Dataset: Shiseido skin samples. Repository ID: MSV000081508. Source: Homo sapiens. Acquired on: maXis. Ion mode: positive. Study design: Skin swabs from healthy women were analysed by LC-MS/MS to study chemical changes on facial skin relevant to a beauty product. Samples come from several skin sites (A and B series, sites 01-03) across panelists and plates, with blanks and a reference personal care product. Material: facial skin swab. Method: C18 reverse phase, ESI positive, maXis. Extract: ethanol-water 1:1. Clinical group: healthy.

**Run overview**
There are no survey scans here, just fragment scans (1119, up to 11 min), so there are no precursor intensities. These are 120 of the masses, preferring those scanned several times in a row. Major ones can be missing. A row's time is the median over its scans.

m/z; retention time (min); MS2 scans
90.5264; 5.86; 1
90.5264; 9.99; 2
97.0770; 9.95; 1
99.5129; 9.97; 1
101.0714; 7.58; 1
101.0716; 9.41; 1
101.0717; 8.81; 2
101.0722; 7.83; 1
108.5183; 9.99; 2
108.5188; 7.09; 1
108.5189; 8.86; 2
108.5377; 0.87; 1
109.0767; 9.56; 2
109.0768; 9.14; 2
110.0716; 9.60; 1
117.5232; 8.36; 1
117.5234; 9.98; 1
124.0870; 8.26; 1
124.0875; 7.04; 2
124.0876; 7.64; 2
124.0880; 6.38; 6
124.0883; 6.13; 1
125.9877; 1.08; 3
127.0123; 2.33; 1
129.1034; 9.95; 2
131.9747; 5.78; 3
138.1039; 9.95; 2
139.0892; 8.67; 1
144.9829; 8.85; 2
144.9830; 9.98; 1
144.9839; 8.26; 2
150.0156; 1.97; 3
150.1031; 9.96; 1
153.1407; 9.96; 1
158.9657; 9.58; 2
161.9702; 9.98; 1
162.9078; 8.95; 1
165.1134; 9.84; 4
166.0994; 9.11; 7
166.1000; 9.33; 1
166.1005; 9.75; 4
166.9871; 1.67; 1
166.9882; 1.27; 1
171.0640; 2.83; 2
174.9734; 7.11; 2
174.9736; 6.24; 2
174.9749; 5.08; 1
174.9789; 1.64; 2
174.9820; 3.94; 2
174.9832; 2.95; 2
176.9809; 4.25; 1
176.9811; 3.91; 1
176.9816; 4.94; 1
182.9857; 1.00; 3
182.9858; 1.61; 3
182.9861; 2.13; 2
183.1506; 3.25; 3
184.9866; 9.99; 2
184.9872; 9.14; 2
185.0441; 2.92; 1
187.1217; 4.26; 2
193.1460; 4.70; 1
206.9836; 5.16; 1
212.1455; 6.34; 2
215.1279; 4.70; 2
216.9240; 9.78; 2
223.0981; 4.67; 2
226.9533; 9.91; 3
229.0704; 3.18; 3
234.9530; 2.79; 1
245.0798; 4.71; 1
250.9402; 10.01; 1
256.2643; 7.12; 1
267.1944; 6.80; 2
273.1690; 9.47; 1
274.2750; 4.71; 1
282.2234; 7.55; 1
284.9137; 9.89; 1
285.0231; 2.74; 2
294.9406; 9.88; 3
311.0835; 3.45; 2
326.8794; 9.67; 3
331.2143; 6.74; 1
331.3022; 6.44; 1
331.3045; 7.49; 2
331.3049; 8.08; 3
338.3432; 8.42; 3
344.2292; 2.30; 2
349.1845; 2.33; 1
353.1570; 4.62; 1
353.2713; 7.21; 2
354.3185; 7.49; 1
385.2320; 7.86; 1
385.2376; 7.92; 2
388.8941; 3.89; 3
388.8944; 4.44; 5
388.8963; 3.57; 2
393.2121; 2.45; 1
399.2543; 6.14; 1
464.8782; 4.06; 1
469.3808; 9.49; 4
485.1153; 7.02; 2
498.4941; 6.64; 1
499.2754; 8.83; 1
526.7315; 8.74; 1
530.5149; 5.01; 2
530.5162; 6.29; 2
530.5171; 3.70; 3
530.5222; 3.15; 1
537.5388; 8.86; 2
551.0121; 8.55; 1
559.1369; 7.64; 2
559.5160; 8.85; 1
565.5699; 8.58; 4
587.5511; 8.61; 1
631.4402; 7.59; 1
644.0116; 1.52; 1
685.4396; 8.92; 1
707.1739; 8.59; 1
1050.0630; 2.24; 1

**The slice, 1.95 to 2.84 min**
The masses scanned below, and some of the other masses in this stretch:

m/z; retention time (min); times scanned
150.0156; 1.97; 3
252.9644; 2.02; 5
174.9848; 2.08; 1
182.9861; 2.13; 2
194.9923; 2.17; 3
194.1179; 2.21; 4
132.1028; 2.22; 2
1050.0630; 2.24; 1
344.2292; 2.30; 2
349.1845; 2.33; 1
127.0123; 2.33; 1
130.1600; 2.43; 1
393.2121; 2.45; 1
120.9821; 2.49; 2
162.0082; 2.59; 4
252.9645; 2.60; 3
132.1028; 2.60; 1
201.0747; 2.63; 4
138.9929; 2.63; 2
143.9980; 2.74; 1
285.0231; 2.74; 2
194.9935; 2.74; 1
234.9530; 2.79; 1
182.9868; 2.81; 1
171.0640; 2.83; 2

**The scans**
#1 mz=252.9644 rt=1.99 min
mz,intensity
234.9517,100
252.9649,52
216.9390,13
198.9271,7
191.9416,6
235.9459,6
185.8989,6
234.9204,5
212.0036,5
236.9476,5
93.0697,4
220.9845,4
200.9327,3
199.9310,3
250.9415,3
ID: Reads as inorganic or metal-containing ion. Confidence 0.80.

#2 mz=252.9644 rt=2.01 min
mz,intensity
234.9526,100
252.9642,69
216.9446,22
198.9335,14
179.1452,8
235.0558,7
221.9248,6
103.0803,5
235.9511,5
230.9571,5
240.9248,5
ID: Reads as inorganic or metal-containing ion. Confidence 0.80.

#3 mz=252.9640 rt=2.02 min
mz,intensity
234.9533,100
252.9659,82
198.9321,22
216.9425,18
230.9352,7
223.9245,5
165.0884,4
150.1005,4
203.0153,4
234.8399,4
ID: Reads as inorganic or metal-containing ion. Confidence 0.80.

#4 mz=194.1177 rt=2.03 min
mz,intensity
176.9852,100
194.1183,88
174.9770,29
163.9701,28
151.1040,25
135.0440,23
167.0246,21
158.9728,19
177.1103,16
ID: Ion formula probably C11H16NO2+. Much of the strong signal is not assigned to this ion.

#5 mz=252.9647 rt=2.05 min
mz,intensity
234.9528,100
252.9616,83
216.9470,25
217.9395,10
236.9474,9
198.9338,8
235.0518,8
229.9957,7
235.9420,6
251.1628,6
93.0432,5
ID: Reads as inorganic or metal-containing ion. Confidence 0.80.

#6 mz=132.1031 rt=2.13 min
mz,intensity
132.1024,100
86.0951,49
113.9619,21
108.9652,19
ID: C6H14NO2+; most likely C6H13NO2 as [M+H]+. No structure assigned. Confidence 0.79.
Peak assignments: m/z 86.0951 C5H12N+ loss of CH2O2 | m/z 132.1024 C6H14NO2+ precursor
Structure candidates for C6H13NO2 [M+H]+, most likely first: Leucine, CC(C)CC(N)C(=O)O (30%) | Isoleucine, CCC(C)C(N)C(=O)O (4%) | not listed (66%)

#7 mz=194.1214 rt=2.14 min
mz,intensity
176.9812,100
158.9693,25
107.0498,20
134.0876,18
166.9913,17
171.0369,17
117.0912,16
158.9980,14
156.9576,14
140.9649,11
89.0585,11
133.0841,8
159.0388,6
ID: Reads as inorganic or metal-containing ion. This scan alone may not settle the call. Confidence 0.76.

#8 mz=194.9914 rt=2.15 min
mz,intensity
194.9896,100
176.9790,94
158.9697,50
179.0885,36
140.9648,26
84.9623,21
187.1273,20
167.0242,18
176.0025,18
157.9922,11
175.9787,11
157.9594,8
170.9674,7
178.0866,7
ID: Reads as inorganic or metal-containing ion. This scan alone may not settle the call. Confidence 0.67.

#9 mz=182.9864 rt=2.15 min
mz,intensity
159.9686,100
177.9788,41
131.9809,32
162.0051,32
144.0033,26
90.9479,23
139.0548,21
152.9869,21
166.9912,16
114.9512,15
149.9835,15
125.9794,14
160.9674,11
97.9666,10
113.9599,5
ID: Reads as inorganic or metal-containing ion. This scan alone may not settle the call. Confidence 0.78.

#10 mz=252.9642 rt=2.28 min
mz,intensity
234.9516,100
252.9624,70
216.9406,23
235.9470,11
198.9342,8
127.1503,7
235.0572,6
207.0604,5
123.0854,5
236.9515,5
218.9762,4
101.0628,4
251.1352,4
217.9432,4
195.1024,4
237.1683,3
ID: Reads as inorganic or metal-containing ion. Confidence 0.80.

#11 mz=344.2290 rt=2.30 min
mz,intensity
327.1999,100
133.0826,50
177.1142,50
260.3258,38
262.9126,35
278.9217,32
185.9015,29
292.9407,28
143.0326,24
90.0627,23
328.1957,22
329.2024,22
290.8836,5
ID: Composition C14H34NO8+; not identified further. This scan alone may not settle the call.

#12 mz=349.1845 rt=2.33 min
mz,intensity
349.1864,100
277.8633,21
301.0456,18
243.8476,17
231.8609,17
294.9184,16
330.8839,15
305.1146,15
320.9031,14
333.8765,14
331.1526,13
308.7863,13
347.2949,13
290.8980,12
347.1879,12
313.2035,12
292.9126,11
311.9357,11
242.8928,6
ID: Ion formula probably C14H30NaO8+. This ion alone may not settle the call. Much of the strong signal is not assigned to this ion.

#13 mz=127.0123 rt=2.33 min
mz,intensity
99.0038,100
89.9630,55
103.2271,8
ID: Reads as inorganic or metal-containing ion. This scan alone may not settle the call. Confidence 0.74.

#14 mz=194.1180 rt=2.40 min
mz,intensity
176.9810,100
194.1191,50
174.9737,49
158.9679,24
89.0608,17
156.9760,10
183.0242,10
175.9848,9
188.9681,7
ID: Ion formula probably C11H16NO2+. Much of the strong signal is not assigned to this ion.

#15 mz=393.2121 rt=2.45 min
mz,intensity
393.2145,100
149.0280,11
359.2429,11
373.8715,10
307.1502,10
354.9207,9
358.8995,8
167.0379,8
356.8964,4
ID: Ion formula probably C16H34NaO9+. This ion alone may not settle the call.

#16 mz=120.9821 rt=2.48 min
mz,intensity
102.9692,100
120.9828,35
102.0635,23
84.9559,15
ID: Reads as inorganic or metal-containing ion. This scan alone may not settle the call. Confidence 0.78.

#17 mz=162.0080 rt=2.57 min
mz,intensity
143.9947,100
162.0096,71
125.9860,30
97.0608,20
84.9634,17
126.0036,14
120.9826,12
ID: Reads as inorganic or metal-containing ion. Confidence 0.80.

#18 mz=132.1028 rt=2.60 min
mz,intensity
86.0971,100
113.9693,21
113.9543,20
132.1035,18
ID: C6H14NO2+; most likely C6H13NO2 as [M+H]+. No structure assigned. Confidence 0.92.
Peak assignments: m/z 86.0971 C5H12N+ loss of CH2O2 | m/z 132.1035 C6H14NO2+ precursor
Structure candidates for C6H13NO2 [M+H]+, most likely first: Isoleucine, CCC(C)C(N)C(=O)O (30%) | Leucine, CC(C)CC(N)C(=O)O (6%) | not listed (64%)

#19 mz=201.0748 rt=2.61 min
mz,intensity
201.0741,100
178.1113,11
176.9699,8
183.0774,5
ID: Ion formula probably C9H13O5+. This ion alone may not settle the call.

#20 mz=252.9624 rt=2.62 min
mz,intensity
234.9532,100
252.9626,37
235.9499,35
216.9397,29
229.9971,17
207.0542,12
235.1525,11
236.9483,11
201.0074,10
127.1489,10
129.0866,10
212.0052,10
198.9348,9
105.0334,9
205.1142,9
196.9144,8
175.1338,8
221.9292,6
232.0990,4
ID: Reads as inorganic or metal-containing ion. Confidence 0.80.

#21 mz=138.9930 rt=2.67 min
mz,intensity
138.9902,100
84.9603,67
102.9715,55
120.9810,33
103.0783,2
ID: Reads as calcium adduct ion (CaCH7O5+). Confidence 0.79.

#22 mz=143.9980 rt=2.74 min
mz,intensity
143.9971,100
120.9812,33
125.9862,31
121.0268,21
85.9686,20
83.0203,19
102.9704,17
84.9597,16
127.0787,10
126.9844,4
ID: Reads as inorganic or metal-containing ion. This scan alone may not settle the call. Confidence 0.66.

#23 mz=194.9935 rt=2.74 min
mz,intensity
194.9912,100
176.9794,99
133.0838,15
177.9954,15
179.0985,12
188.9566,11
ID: Reads as inorganic or metal-containing ion. This scan alone may not settle the call. Confidence 0.73.

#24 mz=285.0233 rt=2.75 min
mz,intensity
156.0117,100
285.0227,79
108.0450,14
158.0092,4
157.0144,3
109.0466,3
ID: [M+H]+ of C10H9ClN4O2S, probably Sulfachloropyridazine, Nc1ccc(S(=O)(=O)Nc2ccc(Cl)nn2)cc1. Confidence 0.88. Likely class: Benzene and substituted derivatives.
Peak assignments: m/z 108.0450 C6H6NO+ | m/z 156.0117 C6H6NO2S+ | m/z 285.0227 C10H10ClN4O2S+ precursor
Structure candidates for C10H9ClN4O2S [M+H]+, most likely first: Sulfachloropyridazine, Nc1ccc(S(=O)(=O)Nc2ccc(Cl)nn2)cc1 (88%) | Sulfaclozine, Nc1ccc(S(=O)(=O)Nc2cncc(Cl)n2)cc1 (4%) | not listed (8%)

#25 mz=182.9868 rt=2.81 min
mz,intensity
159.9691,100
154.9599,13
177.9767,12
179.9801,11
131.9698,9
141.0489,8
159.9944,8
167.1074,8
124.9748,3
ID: Reads as inorganic or metal-containing ion. This scan alone may not settle the call. Confidence 0.72.

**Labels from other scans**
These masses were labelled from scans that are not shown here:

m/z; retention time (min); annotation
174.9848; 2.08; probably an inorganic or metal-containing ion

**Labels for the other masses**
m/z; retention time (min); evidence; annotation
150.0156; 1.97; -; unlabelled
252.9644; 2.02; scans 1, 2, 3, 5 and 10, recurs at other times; probably an inorganic or metal-containing ion (perhaps background, or a peak's tail)
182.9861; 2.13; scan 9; probably an inorganic or metal-containing ion
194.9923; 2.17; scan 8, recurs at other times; probably an inorganic or metal-containing ion (perhaps background, or a peak's tail)
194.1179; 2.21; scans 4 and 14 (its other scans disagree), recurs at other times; tentatively C11H16NO2+ (the spectrum may be mixed) (perhaps background, or a peak's tail)
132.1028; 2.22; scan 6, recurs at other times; probably C6H13NO2 [M+H]+ (perhaps background, or a peak's tail)
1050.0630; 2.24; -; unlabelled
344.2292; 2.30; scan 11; probably C14H34NO8+
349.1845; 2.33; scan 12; tentatively C14H30NaO8+ (the spectrum may be mixed)
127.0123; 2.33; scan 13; probably an inorganic or metal-containing ion
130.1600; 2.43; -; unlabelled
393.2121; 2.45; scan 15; tentatively C16H34NaO9+
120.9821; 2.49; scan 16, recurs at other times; probably an inorganic or metal-containing ion (perhaps background, or a peak's tail)
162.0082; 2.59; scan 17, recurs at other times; probably an inorganic or metal-containing ion (perhaps background, or a peak's tail)
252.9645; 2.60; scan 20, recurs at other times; probably an inorganic or metal-containing ion (perhaps background, or a peak's tail)
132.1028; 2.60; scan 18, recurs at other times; probably C6H13NO2 [M+H]+ (perhaps background, or a peak's tail)
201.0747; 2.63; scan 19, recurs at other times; tentatively C9H13O5+ (perhaps background, or a peak's tail)
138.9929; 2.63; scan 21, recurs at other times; probably a calcium adduct ion (perhaps background, or a peak's tail)
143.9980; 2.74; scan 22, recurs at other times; probably an inorganic or metal-containing ion (perhaps background, or a peak's tail)
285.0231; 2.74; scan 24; likely Sulfachloropyridazine, C10H9ClN4O2S [M+H]+, often an added standard
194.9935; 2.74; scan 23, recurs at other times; probably an inorganic or metal-containing ion (perhaps background, or a peak's tail)
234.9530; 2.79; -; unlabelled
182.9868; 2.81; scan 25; probably an inorganic or metal-containing ion
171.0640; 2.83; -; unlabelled